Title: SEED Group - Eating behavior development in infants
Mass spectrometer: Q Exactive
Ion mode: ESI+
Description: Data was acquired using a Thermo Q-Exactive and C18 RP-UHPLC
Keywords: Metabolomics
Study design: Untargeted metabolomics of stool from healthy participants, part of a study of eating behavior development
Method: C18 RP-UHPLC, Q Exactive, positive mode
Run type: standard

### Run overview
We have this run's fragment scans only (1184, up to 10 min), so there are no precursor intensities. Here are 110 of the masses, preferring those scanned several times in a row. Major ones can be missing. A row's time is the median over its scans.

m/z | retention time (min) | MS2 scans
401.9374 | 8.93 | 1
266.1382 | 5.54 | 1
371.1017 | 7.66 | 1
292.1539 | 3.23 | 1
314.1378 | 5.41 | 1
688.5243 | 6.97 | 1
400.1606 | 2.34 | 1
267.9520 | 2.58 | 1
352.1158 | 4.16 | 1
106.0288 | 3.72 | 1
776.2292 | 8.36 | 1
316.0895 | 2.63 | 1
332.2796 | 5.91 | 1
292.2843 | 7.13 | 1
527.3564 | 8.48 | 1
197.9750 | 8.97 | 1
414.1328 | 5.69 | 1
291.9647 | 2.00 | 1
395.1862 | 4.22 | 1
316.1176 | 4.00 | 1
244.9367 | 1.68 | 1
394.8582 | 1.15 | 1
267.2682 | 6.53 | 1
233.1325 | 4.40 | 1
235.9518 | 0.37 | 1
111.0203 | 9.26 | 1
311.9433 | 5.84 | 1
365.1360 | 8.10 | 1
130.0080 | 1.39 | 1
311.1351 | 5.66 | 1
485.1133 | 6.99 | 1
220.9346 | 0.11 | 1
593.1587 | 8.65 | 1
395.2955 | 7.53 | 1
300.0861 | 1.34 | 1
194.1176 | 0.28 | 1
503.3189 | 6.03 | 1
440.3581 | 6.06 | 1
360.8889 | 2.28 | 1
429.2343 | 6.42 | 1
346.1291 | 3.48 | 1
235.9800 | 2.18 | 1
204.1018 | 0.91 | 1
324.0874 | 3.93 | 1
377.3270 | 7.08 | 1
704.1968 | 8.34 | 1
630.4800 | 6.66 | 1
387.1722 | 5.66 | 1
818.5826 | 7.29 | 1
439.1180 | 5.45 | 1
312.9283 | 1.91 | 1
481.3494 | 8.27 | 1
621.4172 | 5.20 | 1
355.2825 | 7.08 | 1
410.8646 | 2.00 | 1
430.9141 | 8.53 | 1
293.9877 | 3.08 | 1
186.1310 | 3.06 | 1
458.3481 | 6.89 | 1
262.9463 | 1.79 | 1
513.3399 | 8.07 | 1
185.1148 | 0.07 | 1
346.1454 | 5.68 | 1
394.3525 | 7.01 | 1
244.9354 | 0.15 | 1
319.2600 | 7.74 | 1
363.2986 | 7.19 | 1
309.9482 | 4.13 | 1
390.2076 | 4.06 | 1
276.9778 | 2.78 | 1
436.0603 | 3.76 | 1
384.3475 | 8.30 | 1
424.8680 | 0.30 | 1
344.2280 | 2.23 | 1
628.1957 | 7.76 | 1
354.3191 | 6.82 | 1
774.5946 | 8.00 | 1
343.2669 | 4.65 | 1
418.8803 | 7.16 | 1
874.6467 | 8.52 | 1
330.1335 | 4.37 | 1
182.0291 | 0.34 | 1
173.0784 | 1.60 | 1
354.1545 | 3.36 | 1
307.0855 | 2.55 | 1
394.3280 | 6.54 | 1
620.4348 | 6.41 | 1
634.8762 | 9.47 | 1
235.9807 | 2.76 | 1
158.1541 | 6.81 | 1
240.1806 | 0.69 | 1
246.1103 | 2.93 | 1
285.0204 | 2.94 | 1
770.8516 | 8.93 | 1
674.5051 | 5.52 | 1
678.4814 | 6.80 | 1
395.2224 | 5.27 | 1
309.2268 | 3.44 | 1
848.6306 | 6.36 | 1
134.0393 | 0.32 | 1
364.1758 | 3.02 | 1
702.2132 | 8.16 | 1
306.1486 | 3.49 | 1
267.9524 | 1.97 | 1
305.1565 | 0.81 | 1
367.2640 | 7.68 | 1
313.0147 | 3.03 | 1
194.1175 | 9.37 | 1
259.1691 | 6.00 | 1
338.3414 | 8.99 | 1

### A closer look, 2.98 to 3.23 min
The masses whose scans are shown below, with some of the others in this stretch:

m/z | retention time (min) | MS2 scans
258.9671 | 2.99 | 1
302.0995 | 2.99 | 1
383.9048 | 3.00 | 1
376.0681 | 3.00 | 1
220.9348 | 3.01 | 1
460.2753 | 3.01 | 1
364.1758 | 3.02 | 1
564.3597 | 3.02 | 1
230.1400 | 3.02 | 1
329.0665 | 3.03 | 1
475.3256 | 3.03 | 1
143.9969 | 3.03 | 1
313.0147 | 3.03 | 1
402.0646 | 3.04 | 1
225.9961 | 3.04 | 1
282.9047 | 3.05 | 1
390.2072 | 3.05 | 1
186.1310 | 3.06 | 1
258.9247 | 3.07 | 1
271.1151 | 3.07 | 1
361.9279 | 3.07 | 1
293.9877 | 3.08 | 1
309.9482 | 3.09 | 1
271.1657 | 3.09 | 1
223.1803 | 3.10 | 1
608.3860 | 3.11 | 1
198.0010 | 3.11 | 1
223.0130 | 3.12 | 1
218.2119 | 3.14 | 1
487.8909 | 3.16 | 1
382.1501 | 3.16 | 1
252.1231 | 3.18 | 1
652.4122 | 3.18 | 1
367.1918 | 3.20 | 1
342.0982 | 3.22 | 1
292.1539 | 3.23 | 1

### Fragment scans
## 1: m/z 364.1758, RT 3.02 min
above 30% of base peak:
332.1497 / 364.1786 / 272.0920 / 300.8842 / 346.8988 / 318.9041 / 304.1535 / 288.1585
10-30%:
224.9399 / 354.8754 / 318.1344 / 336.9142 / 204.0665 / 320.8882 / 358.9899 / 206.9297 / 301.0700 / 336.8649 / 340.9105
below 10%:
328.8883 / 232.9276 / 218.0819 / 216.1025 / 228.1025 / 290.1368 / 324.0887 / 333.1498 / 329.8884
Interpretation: Tentative composition C16H30NO6S+. A better scan would help confirm this. Some main peaks are unassigned, so the spectrum may be mixed.

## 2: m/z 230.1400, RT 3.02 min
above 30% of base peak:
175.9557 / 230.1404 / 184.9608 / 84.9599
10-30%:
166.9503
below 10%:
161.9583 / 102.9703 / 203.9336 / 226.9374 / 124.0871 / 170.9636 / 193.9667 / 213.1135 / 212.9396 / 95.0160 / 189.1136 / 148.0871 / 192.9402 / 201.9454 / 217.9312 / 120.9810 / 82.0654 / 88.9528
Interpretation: Tentative composition C12H16N5+. The call may need more than this one scan. Some main peaks are unassigned, so the spectrum may be mixed.

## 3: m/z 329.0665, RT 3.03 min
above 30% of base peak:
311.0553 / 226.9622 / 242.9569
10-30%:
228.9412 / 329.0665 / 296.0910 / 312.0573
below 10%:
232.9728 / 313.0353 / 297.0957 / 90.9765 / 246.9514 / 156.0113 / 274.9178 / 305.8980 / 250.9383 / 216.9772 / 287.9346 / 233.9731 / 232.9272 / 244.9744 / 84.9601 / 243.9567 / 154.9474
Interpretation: Reads as inorganic or metal-containing ion. Confidence 0.80.

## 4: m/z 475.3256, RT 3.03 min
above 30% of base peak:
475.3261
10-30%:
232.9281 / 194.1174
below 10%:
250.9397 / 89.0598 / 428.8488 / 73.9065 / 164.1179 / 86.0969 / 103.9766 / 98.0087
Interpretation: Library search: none. No confident formula. Fragments with one fitting formula: 89.0598 C4H9O2+, 86.0969 C5H12N+. Commonly read as 89.0598 (polyethylene glycol unit), though other structures fit.

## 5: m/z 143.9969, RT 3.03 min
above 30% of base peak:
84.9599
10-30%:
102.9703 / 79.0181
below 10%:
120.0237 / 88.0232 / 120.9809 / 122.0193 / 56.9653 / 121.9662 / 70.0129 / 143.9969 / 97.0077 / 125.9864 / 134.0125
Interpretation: Reads as inorganic or metal-containing ion. Confidence 0.80.

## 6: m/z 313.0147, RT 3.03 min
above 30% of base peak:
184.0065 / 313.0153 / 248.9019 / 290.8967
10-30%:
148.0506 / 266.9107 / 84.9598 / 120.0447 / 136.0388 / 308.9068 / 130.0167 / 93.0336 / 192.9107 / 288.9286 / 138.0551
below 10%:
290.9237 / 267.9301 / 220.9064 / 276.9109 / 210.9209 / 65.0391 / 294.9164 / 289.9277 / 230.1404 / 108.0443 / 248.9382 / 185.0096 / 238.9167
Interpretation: Likely formula C11H9ClN4O3S ([M+H]+, ion C11H10ClN4O3S+). Confidence 0.98. Likely class: Benzene and substituted derivatives.
Structure candidates for C11H9ClN4O3S [M+H]+, most likely first: N-[4-[(6-chloropyridazin-3-yl)sulfamoyl]phenyl]formamide, O=CNc1ccc(S(=O)(=O)Nc2ccc(Cl)nn2)cc1 (in silico), p=0.11; something else, p=0.89
Peak assignments: m/z 313.0153 C11H10ClN4O3S+ precursor; m/z 184.0065 C7H6NO3S+; m/z 148.0506 C7H6N3O+; m/z 138.0551 C7H8NO2+; m/z 136.0388 C7H6NO2+; m/z 130.0167 C4H5ClN3+; m/z 120.0447 C7H6NO+; m/z 108.0443 C6H6NO+; m/z 93.0336 C6H5O+; m/z 65.0391 C5H5+

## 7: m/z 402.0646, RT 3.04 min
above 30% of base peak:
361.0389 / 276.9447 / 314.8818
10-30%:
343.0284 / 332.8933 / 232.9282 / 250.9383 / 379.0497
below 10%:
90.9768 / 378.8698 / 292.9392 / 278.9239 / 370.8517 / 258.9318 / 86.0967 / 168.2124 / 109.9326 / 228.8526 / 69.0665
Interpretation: Reads as inorganic or metal-containing ion. Confidence 0.80.

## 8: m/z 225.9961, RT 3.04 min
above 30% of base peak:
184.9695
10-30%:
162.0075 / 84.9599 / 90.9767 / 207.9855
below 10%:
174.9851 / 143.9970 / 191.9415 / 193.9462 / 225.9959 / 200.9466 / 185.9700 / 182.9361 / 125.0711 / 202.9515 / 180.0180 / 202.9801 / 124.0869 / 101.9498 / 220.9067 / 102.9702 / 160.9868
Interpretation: Reads as inorganic or metal-containing ion. Confidence 0.80.

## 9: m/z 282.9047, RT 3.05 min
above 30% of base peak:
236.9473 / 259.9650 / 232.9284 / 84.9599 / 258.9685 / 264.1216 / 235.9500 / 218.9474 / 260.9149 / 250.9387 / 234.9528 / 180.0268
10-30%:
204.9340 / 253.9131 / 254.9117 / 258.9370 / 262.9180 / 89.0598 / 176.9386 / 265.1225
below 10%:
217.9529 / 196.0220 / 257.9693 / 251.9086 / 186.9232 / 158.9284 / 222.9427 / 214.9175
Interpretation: Reads as inorganic or metal-containing ion. Confidence 0.80.

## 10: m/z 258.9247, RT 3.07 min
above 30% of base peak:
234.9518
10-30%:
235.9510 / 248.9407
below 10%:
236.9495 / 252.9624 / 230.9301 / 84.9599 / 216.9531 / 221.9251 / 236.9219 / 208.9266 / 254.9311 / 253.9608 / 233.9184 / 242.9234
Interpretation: Reads as inorganic or metal-containing ion. Confidence 0.80.

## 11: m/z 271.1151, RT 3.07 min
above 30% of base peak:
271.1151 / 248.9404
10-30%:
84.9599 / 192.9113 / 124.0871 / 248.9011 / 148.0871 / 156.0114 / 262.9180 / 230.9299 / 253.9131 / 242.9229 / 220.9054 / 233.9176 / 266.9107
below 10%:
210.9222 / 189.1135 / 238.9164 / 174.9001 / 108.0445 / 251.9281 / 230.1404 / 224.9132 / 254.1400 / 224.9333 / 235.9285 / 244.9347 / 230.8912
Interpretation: Reads as inorganic or metal-containing ion. Confidence 0.80.

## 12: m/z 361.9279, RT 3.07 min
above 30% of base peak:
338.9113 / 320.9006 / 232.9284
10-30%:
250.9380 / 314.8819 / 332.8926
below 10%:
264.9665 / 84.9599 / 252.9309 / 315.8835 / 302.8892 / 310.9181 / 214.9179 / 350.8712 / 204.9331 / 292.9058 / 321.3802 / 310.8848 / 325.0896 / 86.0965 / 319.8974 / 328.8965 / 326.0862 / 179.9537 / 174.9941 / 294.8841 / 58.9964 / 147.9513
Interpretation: Reads as inorganic or metal-containing ion. Confidence 0.80.

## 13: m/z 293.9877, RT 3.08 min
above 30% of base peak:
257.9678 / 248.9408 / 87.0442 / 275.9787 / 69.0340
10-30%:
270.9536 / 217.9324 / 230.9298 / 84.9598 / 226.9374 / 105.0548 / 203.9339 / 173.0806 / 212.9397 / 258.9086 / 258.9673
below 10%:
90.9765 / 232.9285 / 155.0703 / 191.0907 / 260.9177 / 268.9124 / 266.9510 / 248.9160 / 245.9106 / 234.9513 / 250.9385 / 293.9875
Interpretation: Reads as inorganic or metal-containing ion. Confidence 0.80.

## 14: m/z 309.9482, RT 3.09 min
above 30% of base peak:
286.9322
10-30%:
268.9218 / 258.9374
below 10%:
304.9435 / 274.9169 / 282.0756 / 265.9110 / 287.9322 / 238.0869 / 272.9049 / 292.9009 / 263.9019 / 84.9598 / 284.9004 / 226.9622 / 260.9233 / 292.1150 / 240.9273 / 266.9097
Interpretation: Reads as inorganic or metal-containing ion. Confidence 0.80.

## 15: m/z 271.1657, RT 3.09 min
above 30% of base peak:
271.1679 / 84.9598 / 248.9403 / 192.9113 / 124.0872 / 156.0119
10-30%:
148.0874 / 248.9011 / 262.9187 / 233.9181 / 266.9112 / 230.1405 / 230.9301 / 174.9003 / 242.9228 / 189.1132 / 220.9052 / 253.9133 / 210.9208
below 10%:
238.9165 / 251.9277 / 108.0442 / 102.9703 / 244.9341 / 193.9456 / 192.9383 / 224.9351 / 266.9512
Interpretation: Ion formula C13H23N2O4+; adduct and structure open. A better scan would help confirm this. Some main peaks are unassigned, so the spectrum may be mixed.

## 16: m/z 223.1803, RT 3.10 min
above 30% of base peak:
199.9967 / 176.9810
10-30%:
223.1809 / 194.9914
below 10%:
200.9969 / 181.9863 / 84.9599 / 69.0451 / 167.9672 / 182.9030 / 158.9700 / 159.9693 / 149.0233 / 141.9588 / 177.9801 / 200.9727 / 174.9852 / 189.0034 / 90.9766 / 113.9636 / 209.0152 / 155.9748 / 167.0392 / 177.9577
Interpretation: Ion formula C13H23N2O+; adduct and structure open. A better scan would help confirm this. Some main peaks are unassigned, so the spectrum may be mixed.

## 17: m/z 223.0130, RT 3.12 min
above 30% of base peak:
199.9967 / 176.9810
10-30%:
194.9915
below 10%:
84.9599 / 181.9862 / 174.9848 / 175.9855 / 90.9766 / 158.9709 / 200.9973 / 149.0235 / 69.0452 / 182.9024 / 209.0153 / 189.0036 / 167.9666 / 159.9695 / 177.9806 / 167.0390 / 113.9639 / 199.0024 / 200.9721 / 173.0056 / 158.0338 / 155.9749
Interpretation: Reads as metal adduct ion. Confidence 0.66.

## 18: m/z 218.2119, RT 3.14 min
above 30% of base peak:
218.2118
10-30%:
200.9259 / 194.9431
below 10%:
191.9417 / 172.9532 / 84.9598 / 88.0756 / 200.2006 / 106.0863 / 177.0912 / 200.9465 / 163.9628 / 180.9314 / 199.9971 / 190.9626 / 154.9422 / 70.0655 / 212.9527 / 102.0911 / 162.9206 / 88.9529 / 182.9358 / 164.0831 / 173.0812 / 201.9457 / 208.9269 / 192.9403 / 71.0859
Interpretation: Tentative composition C12H28NO2+.

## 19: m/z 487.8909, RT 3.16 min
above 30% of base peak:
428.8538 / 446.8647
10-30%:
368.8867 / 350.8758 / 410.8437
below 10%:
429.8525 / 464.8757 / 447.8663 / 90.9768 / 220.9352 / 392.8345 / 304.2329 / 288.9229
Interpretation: Reads as inorganic or metal-containing ion. Confidence 0.80.

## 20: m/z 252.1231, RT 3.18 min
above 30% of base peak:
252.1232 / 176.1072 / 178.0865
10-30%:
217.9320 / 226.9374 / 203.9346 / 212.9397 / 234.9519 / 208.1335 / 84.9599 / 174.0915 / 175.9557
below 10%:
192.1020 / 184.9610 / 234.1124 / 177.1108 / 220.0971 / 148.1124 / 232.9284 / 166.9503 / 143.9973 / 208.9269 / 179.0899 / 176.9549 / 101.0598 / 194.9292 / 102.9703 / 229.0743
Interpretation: Likely formula C13H17NO4 ([M+H]+, ion C13H18NO4+). Confidence 0.83.
Peak assignments: m/z 252.1232 C13H18NO4+ precursor; m/z 234.1124 C13H16NO3+; m/z 220.0971 C12H14NO3+; m/z 208.1335 C12H18NO2+; m/z 192.1020 C11H14NO2+; m/z 178.0865 C10H12NO2+; m/z 176.1072 C11H14NO+; m/z 174.0915 C11H12NO+; m/z 148.1124 C10H14N+

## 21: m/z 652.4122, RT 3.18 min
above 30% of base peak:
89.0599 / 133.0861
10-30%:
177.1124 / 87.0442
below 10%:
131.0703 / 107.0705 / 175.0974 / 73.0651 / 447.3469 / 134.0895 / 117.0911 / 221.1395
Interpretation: Formula C28H58O15, ion [M+NH4]+. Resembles HO-PEG14-OH (O(CCOCCOCCOCCOCCOCCO)CCOCCOCCOCCOCCOCCOCCOCCO) but not peak for peak; possibly an isomer.
Peak assignments: m/z 221.1395 C10H21O5+; m/z 177.1124 C8H17O4+; m/z 175.0974 C8H15O4+; m/z 133.0861 C6H13O3+; m/z 131.0703 C6H11O3+; m/z 117.0911 C6H13O2+; m/z 89.0599 C4H9O2+; m/z 87.0442 C4H7O2+; m/z 73.0651 C4H9O+

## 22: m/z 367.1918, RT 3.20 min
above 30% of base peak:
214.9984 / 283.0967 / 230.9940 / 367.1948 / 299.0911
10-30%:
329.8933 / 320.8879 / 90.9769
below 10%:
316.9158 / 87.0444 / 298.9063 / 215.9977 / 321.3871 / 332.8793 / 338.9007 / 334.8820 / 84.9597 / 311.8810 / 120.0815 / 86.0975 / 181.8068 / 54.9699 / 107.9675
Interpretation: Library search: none. No confident formula. Fragments with one fitting formula: 120.0815 C8H10N+, 87.0444 C4H7O2+, 86.0975 C5H12N+.

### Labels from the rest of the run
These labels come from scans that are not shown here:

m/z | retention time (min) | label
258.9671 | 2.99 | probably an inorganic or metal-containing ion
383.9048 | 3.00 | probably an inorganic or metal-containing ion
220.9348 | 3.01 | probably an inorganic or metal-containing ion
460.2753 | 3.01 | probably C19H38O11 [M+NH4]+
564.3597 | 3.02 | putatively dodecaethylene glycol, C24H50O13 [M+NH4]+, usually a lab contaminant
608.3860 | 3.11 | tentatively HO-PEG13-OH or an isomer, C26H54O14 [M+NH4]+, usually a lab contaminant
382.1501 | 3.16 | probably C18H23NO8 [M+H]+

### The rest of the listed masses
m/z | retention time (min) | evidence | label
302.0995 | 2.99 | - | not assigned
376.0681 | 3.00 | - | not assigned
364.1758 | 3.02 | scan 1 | tentatively C16H30NO6S+ (the spectrum may be mixed)
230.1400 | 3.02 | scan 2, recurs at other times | tentatively C12H16N5+ (the spectrum may be mixed) (perhaps background, or a peak's tail)
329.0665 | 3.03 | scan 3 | probably an inorganic or metal-containing ion
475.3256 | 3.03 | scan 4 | not assigned
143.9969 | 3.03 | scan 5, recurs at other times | probably an inorganic or metal-containing ion (perhaps background, or a peak's tail)
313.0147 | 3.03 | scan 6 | probably C11H9ClN4O3S [M+H]+
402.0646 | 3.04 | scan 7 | probably an inorganic or metal-containing ion
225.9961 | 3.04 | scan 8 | probably an inorganic or metal-containing ion
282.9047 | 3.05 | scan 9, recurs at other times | probably an inorganic or metal-containing ion (perhaps background, or a peak's tail)
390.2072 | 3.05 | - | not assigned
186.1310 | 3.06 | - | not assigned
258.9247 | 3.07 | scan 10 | probably an inorganic or metal-containing ion
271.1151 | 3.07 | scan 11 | probably an inorganic or metal-containing ion
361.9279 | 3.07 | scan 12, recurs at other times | probably an inorganic or metal-containing ion (perhaps background, or a peak's tail)
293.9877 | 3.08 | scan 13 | probably an inorganic or metal-containing ion
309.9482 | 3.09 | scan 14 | probably an inorganic or metal-containing ion
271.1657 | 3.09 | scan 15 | probably C13H23N2O4+ (the spectrum may be mixed)
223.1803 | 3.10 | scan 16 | probably C13H23N2O+ (the spectrum may be mixed)
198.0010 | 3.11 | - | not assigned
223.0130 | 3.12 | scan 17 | probably a metal adduct ion
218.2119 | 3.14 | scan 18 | tentatively C12H28NO2+
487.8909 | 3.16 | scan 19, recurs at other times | probably an inorganic or metal-containing ion (perhaps background, or a peak's tail)
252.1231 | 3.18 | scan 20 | probably C13H17NO4 [M+H]+
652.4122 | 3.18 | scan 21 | tentatively HO-PEG14-OH or an isomer, C28H58O15 [M+NH4]+, usually a lab contaminant
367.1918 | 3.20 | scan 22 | not assigned
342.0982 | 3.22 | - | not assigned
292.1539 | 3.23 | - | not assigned